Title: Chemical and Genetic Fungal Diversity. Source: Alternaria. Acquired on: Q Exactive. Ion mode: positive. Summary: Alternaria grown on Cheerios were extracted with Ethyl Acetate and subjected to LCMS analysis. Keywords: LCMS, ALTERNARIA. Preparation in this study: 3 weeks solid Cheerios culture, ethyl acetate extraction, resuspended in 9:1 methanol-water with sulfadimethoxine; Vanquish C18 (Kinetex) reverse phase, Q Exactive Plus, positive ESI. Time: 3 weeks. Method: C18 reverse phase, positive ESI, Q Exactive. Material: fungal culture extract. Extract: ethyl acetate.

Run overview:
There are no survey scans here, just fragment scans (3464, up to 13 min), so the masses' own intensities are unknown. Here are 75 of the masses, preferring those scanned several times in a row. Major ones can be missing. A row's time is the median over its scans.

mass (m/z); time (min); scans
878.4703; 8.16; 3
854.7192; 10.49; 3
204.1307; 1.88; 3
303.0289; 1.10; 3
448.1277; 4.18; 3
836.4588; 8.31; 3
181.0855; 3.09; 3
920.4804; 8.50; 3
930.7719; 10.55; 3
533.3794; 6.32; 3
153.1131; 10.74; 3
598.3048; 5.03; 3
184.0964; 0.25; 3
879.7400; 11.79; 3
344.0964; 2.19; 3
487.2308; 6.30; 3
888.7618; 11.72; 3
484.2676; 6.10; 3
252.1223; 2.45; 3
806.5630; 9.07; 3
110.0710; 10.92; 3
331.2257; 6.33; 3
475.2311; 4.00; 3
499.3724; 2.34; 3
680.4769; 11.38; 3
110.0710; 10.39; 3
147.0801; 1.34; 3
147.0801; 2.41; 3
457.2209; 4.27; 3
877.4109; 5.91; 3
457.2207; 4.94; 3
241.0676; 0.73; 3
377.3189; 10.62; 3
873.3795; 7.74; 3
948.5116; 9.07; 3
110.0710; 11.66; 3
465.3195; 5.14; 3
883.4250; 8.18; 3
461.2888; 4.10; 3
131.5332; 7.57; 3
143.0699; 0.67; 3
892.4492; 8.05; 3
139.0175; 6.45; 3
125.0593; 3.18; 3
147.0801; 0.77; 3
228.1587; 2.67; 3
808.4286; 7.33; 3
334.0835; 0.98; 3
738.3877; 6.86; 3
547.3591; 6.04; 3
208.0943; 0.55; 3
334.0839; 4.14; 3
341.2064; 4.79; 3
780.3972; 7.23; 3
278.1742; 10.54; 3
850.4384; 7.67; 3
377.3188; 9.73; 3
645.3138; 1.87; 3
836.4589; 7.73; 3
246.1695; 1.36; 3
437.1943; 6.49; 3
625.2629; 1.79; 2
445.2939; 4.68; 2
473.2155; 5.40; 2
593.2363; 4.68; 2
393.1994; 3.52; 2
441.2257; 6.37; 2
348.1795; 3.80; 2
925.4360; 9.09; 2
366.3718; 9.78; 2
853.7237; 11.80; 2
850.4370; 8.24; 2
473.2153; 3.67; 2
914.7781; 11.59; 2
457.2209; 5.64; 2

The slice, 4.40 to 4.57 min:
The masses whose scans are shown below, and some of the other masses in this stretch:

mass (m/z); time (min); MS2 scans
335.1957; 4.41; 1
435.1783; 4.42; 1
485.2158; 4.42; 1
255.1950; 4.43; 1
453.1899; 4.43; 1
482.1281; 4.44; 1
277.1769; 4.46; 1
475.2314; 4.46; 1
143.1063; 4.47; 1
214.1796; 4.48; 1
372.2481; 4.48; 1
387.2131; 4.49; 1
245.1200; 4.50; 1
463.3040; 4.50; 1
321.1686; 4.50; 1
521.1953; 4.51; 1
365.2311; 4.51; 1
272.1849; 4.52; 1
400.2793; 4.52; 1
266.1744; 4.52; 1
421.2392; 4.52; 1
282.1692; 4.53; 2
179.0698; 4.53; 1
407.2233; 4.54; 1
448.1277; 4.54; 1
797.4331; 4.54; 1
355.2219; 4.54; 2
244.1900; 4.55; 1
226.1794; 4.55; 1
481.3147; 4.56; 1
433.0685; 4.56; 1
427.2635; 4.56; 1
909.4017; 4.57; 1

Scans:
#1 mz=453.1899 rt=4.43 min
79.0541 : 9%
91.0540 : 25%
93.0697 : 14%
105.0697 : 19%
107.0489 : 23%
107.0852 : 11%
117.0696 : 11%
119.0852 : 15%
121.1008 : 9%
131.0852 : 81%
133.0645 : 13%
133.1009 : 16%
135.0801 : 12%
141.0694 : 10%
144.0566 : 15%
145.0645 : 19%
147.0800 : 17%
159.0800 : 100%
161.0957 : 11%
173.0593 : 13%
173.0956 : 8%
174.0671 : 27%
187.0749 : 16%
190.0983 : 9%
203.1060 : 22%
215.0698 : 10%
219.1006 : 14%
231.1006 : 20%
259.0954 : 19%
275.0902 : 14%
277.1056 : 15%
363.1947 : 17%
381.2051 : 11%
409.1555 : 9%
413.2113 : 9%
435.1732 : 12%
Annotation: Formula candidates: C26H29O7+ 0.89. Assuming C26H29O7+: peaks explained: 381.2051 C24H29O4+, 363.1947 C24H27O3+, 277.1056 C15H17O5+, 275.0902 C15H15O5+, 259.0954 C15H15O4+, 231.1006 C14H15O3+, 219.1006 C13H15O3+, 215.0698 C13H11O3+, 203.1060 C13H15O2+, 187.0749 C12H11O2+, 173.0956 C12H13O+, 173.0593 C11H9O2+, 161.0957 C11H13O+, 159.0800 C11H11O+, 147.0800 C10H11O+, 145.0645 C10H9O+, 141.0694 C11H9+, 135.0801 C9H11O+, 133.1009 C10H13+, 133.0645 C9H9O+, 131.0852 C10H11+, 121.1008 C9H13+, 119.0852 C9H11+, 117.0696 C9H9+, 107.0852 C8H11+, 107.0489 C7H7O+, 105.0697 C8H9+, 93.0697 C7H9+, 91.0540 C7H7+, 79.0541 C6H7+. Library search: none.

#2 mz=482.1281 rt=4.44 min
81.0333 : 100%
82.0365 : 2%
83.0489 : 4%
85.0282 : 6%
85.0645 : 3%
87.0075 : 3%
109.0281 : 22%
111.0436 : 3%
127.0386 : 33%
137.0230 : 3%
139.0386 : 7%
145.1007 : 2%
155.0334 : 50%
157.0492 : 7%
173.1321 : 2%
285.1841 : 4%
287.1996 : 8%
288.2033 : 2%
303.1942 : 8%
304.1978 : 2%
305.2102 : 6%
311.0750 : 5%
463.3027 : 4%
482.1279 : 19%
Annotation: Tentative composition C21H24NO12+.
Assigned peaks:
482.1279: precursor
311.0750: C14H15O8+
157.0492: C7H9O4+
155.0334: C7H7O4+
139.0386: C7H7O3+
127.0386: C6H7O3+
109.0281: C6H5O2+
85.0282: C4H5O2+
81.0333: C5H5O+
Chance of each structure for C21H20O12 [M+NH4]+:
O=C(OC1CC(O)(C(=O)O)CC(OC(=O)c2ccc(O)c(O)c2)C1O)c1ccc(O)c(O)c1 (9%)
O=C(OC1CC(O)(C(=O)O)CC(O)C1OC(=O)c1ccc(O)c(O)c1)c1ccc(O)c(O)c1 (6%)
something else (85%)

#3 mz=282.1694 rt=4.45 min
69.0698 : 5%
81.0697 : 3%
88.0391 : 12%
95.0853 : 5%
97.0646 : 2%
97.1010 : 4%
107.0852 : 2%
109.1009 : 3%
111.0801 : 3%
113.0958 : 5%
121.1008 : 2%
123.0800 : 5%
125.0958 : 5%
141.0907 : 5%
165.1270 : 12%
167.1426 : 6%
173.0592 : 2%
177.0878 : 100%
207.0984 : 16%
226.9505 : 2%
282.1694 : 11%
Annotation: Ion formula C15H24NO4+; adduct and structure open. Some main peaks are unassigned, so the spectrum may be mixed.

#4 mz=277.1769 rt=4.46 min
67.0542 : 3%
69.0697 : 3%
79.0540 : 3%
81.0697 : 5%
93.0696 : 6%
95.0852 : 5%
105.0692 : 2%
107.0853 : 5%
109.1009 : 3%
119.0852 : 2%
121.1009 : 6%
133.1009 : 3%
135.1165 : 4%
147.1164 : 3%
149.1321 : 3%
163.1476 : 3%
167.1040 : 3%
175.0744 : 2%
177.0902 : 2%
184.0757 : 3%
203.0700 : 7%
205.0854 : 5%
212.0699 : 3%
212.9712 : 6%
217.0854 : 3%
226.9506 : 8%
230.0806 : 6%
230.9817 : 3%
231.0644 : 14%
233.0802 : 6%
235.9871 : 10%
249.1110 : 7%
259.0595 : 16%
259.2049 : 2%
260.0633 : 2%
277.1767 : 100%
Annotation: Tentative composition C15H26NaO3+. A better scan would help confirm this.

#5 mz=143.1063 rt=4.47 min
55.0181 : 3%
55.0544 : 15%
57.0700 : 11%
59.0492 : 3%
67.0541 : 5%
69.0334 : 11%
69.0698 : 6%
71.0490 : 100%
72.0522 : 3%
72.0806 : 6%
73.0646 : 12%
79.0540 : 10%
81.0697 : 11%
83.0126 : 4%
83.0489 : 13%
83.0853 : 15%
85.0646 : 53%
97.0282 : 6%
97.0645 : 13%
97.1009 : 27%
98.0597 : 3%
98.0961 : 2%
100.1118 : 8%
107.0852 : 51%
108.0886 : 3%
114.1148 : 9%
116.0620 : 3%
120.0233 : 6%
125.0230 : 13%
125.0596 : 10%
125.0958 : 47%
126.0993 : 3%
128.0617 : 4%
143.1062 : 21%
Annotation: Ion C8H15O2+, likely [M+H]+ of C8H14O2; structure open.
Assigned peaks:
143.1062: precursor
125.0958: C8H13O+
107.0852: C8H11+
97.1009: C7H13+
97.0645: C6H9O+
85.0646: C5H9O+
83.0853: C6H11+
83.0489: C5H7O+
81.0697: C6H9+
79.0540: C6H7+
73.0646: C4H9O+
71.0490: C4H7O+
69.0698: C5H9+
69.0334: C4H5O+
67.0541: C5H7+
57.0700: C4H9+
55.0544: C4H7+

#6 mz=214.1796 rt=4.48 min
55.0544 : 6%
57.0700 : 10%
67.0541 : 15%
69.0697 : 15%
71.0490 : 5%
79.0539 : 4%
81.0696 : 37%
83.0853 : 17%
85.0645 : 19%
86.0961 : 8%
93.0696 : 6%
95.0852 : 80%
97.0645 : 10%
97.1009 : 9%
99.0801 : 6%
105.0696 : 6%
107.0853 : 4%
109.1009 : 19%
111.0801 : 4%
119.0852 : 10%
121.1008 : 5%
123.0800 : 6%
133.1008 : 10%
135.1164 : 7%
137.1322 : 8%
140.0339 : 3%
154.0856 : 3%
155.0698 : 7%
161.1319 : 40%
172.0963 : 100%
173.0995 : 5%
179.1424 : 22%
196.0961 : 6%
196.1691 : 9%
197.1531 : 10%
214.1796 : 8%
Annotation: Ion formula C12H24NO2+; adduct and structure open.
Assigned peaks:
214.1796: precursor
197.1531: C12H21O2+
196.1691: C12H22NO+
179.1424: C12H19O+
161.1319: C12H17+
137.1322: C10H17+
135.1164: C10H15+
133.1008: C10H13+
121.1008: C9H13+
119.0852: C9H11+
109.1009: C8H13+
105.0696: C8H9+
99.0801: C6H11O+
97.1009: C7H13+
97.0645: C6H9O+
95.0852: C7H11+
93.0696: C7H9+
85.0645: C5H9O+
83.0853: C6H11+
81.0696: C6H9+
79.0539: C6H7+
71.0490: C4H7O+
69.0697: C5H9+
67.0541: C5H7+
57.0700: C4H9+
55.0544: C4H7+

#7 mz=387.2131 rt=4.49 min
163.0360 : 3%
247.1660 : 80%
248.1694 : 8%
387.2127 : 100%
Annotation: Ion C21H32NaO5+, likely [M+Na]+ of C21H32O5; structure open.
Assigned peaks:
387.2127: precursor
247.1660: C14H24NaO2+
163.0360: C7H8NaO3+
Chance of each structure for C21H32O5 [M+Na]+:
Talarolutin B, CC1CC(=O)C2=C(O1)OC1(C)CCC3C(C)(C)C(O)CC(O)C3(C)C1C2 (22%)
Tricycloalternarene 6a, CC(CCC(O)C(C)(C)O)C1=CCC2(C)OC3=C(CC12)C(=O)CCC3O (11%)
Tricycloalternarene E, CC(CO)CCCC(C)C1=CCC2(C)OC3=C(CC12O)C(=O)C(O)CC3 (11%)
Tricycloalternarene 6b, CC(CCC(O)C(C)(C)O)C1=CCC2(C)OC3=C(CC12)C(=O)C(O)CC3 (8%)
something else (48%)

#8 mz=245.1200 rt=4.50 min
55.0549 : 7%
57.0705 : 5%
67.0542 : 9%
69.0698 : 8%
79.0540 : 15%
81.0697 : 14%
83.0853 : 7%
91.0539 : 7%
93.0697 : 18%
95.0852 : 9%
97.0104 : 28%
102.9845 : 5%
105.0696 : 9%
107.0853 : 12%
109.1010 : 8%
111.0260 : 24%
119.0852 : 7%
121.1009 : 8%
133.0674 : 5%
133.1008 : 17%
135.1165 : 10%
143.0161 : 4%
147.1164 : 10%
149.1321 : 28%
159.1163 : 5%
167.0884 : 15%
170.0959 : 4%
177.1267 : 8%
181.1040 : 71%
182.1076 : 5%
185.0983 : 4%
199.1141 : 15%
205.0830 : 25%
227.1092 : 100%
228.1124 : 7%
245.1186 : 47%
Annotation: Ion formula C12H21O3S+; adduct and structure open.
Assigned peaks:
245.1186: precursor
227.1092: C12H19O2S+
199.1141: C11H19OS+
181.1040: C11H17S+
177.1267: C12H17O+
167.0884: C10H15S+
159.1163: C12H15+
149.1321: C11H17+
147.1164: C11H15+
135.1165: C10H15+
133.1008: C10H13+
133.0674: C6H13OS+
121.1009: C9H13+
119.0852: C9H11+
111.0260: C6H7S+
109.1010: C8H13+
107.0853: C8H11+
105.0696: C8H9+
102.9845: C3H3O2S+
97.0104: C5H5S+
95.0852: C7H11+
93.0697: C7H9+
91.0539: C7H7+
83.0853: C6H11+
81.0697: C6H9+
79.0540: C6H7+
69.0698: C5H9+
67.0542: C5H7+
57.0705: C4H9+
55.0549: C4H7+

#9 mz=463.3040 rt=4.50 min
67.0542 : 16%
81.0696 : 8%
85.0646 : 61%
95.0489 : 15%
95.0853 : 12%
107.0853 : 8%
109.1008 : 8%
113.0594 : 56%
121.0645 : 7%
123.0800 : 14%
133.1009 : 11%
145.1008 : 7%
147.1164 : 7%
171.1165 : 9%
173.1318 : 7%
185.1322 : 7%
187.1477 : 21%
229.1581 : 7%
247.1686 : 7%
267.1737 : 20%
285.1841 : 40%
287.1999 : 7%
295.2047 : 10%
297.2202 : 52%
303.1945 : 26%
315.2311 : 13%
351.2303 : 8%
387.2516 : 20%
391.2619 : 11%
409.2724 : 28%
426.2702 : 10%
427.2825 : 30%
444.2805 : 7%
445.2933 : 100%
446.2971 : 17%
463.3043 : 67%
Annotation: Ion formula C27H43O6+; adduct and structure open.
Assigned peaks:
463.3043: precursor
445.2933: C27H41O5+
427.2825: C27H39O4+
409.2724: C27H37O3+
391.2619: C27H35O2+
387.2516: C24H35O4+
351.2303: C24H31O2+
315.2311: C21H31O2+
303.1945: C19H27O3+
297.2202: C21H29O+
287.1999: C19H27O2+
285.1841: C19H25O2+
247.1686: C16H23O2+
229.1581: C16H21O+
187.1477: C14H19+
185.1322: C14H17+
173.1318: C13H17+
171.1165: C13H15+
147.1164: C11H15+
145.1008: C11H13+
133.1009: C10H13+
123.0800: C8H11O+
121.0645: C8H9O+
113.0594: C6H9O2+
109.1008: C8H13+
107.0853: C8H11+
95.0853: C7H11+
95.0489: C6H7O+
85.0646: C5H9O+
81.0696: C6H9+
67.0542: C5H7+

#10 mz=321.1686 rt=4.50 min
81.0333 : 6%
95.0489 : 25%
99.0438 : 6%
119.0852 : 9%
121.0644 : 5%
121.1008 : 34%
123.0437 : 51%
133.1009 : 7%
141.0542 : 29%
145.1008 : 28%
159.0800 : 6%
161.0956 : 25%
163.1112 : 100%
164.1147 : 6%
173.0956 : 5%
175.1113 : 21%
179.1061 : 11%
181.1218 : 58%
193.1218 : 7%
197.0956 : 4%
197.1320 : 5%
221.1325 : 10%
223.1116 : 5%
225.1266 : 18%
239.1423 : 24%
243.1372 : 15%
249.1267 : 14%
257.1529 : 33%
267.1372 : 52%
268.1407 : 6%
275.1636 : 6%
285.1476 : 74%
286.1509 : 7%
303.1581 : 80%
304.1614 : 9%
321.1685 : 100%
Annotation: Ion C18H25O5+, likely [M+H]+ of C18H24O5; structure open.
Assigned peaks:
321.1685: precursor
303.1581: C18H23O4+
285.1476: C18H21O3+
275.1636: C17H23O3+
267.1372: C18H19O2+
257.1529: C17H21O2+
249.1267: C18H17O+
243.1372: C16H19O2+
239.1423: C17H19O+
225.1266: C16H17O+
223.1116: C16H15O+
221.1325: C17H17+
197.1320: C15H17+
193.1218: C12H17O2+
181.1218: C11H17O2+
179.1061: C11H15O2+
175.1113: C12H15O+
173.0956: C12H13O+
163.1112: C11H15O+
161.0956: C11H13O+
159.0800: C11H11O+
145.1008: C11H13+
141.0542: C7H9O3+
133.1009: C10H13+
123.0437: C7H7O2+
121.1008: C9H13+
121.0644: C8H9O+
119.0852: C9H11+
99.0438: C5H7O2+
95.0489: C6H7O+
81.0333: C5H5O+
Chance of each structure for C18H24O5 [M+H]+:
CC12CCC3C(CCC4(O)C(O)C(=O)C=CC34O)C1CCC2=O (4%)
Tricycloalternarene L, CC(CCC(=O)O)C1=CCC2(C)OC3=C(CC12)C(=O)CCC3O (3%)
Tricycloalternarene a, CC(CCC(=O)O)C1=CCC2(C)OC3=C(CC12)C(=O)C(O)CC3 (3%)
something else (90%)

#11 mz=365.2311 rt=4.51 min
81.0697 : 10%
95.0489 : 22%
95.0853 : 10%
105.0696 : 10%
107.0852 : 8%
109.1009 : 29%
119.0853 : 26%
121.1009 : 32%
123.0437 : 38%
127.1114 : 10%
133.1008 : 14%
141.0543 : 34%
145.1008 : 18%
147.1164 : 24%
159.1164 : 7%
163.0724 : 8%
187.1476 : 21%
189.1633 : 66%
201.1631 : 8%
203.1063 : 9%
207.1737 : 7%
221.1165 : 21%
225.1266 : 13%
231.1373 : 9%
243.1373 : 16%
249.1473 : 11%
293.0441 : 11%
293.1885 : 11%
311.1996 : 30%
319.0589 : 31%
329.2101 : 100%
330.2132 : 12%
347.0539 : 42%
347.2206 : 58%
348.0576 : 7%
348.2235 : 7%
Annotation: Comes out with scan 7, and the two masses fit one molecule, C21H32O5, as [M+Na]+ there and [M+H]+ here. That would make the ion C21H33O5+.
Assigned peaks:
347.2206: C21H31O4+
329.2101: C21H29O3+
311.1996: C21H27O2+
293.1885: C21H25O+
249.1473: C15H21O3+
231.1373: C15H19O2+
221.1165: C13H17O3+
207.1737: C14H23O+
203.1063: C13H15O2+
201.1631: C15H21+
189.1633: C14H21+
187.1476: C14H19+
159.1164: C12H15+
147.1164: C11H15+
145.1008: C11H13+
141.0543: C7H9O3+
133.1008: C10H13+
127.1114: C8H15O+
123.0437: C7H7O2+
121.1009: C9H13+
119.0853: C9H11+
109.1009: C8H13+
107.0852: C8H11+
105.0696: C8H9+
95.0853: C7H11+
95.0489: C6H7O+
81.0697: C6H9+

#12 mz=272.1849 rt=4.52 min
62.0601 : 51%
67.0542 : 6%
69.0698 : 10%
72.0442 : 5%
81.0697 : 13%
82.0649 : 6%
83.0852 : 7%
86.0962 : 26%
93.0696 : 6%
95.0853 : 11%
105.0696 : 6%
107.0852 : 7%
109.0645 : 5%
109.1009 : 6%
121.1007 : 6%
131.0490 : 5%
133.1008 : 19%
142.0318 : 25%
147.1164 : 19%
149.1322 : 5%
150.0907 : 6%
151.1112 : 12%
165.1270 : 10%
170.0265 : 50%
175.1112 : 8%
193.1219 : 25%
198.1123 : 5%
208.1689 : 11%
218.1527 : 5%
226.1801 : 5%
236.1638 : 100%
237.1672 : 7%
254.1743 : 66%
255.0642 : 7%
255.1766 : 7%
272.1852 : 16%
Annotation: A weak lead: NAE 12:2;O2, C14H25NO4, [M+H]+.
Assigned peaks:
272.1852: precursor
254.1743: C14H24NO3+
236.1638: C14H22NO2+
226.1801: C13H24NO2+
218.1527: C14H20NO+
208.1689: C13H22NO+
198.1123: C10H16NO3+
193.1219: C12H17O2+
175.1112: C12H15O+
165.1270: C11H17O+
151.1112: C10H15O+
149.1322: C11H17+
147.1164: C11H15+
133.1008: C10H13+
131.0490: C9H7O+
121.1007: C9H13+
109.1009: C8H13+
109.0645: C7H9O+
107.0852: C8H11+
105.0696: C8H9+
95.0853: C7H11+
93.0696: C7H9+
86.0962: C5H12N+
83.0852: C6H11+
82.0649: C5H8N+
81.0697: C6H9+
72.0442: C3H6NO+
69.0698: C5H9+
67.0542: C5H7+
62.0601: C2H8NO+

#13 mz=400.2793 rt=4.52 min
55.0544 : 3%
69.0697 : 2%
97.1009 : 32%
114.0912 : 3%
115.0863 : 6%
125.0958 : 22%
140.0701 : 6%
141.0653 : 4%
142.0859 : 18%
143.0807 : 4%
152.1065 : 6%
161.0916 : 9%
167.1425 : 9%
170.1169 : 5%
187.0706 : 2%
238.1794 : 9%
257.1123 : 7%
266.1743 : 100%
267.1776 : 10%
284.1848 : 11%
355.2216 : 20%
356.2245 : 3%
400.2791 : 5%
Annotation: Precursor loses C2H7N to 355.2216. Formula candidates: C20H38N3O5+ 0.63. If right, neutral C20H37N3O5, [M+H]+. Assuming C20H38N3O5+: assigned product ions: 355.2216 C18H31N2O5+, 284.1848 C15H26NO4+, 266.1743 C15H24NO3+, 257.1123 C11H17N2O5+, 238.1794 C14H24NO2+, 170.1169 C9H16NO2+, 167.1425 C11H19O+, 161.0916 C6H13N2O3+, 152.1065 C9H14NO+, 142.0859 C7H12NO2+, 141.0653 C6H9N2O2+, 140.0701 C7H10NO2+, 125.0958 C8H13O+, 115.0863 C5H11N2O+, 97.1009 C7H13+. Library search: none.

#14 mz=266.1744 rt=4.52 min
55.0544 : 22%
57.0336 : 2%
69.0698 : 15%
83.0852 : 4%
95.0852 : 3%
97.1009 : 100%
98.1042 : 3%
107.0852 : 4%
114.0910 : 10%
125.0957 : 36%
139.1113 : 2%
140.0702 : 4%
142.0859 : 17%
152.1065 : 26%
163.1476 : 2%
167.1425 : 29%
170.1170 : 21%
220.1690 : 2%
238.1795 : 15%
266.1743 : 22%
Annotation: Ion formula C15H24NO3+; adduct and structure open.
Assigned peaks:
266.1743: precursor
238.1795: C14H24NO2+
170.1170: C9H16NO2+
167.1425: C11H19O+
152.1065: C9H14NO+
142.0859: C7H12NO2+
125.0957: C8H13O+
114.0910: C6H12NO+
97.1009: C7H13+
69.0698: C5H9+
55.0544: C4H7+

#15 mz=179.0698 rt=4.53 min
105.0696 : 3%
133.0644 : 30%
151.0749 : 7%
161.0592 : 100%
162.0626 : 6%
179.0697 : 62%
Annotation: Tentatively 4-Methoxycinnamic acid, COc1ccc(C=CC(=O)O)cc1 (C10H10O3, [M+H]+).
Assigned peaks:
179.0697: precursor
161.0592: C10H9O2+
151.0749: C9H11O2+
133.0644: C9H9O+
Chance of each structure for C10H10O3 [M+H]+:
4-Methoxycinnamic acid, COc1ccc(C=CC(=O)O)cc1 (68%)
something else (32%)

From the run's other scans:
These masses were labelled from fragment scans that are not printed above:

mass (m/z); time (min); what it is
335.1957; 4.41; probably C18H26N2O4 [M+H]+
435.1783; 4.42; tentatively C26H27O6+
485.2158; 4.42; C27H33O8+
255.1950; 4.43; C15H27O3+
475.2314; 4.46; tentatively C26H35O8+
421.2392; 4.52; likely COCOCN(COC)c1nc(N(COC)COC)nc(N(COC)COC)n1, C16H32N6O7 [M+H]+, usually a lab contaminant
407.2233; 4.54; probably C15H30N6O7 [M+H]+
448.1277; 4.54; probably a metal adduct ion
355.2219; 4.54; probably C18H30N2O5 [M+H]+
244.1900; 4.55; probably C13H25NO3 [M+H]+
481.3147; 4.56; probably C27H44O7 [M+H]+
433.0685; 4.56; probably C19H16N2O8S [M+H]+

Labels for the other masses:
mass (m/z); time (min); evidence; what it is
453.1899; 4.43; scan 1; no label
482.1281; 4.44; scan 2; tentatively C21H24NO12+
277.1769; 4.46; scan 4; tentatively C15H26NaO3+
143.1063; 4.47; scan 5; probably C8H14O2 [M+H]+
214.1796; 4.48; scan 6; C12H24NO2+
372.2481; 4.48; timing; probably [M+NH4]+ of the molecule that gives 355.2219 (C18H30N2O5)
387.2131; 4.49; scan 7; probably C21H32O5 [M+Na]+
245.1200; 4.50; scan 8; C12H21O3S+
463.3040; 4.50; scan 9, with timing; probably [M+H-H2O]+ of the molecule that gives 481.3147 (C27H44O7)
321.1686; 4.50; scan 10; probably C18H24O5 [M+H]+
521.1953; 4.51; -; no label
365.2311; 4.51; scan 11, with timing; probably [M+H]+ of the molecule that gives 387.2131 (C21H32O5)
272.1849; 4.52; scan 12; tentatively NAE 12:2;O2, C14H25NO4 [M+H]+
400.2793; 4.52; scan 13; no label
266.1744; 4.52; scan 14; C15H24NO3+
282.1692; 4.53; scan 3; probably C15H24NO4+ (the spectrum may be mixed)
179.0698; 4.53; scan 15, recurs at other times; tentatively 4-Methoxycinnamic acid, C10H10O3 [M+H]+ (perhaps background, or a peak's tail)
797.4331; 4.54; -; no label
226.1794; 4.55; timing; probably [M+H-H2O]+ of the molecule that gives 244.1900 (C13H25NO3)
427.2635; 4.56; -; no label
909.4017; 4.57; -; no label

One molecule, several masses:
- At 4.49 min, 2 masses probably come from one molecule, C21H32O5: 387.2131 [M+Na]+ and 365.2311 [M+H]+.
- At 4.54 min, 2 masses probably come from one molecule, C18H30N2O5: 355.2219 [M+H]+ and 372.2481 [M+NH4]+.
- At 4.55 min, 2 masses probably come from one molecule, C13H25NO3: 244.1900 [M+H]+ and 226.1794 [M+H-H2O]+.
- At 4.56 min, 2 masses probably come from one molecule, C27H44O7: 481.3147 [M+H]+ and 463.3040 [M+H-H2O]+.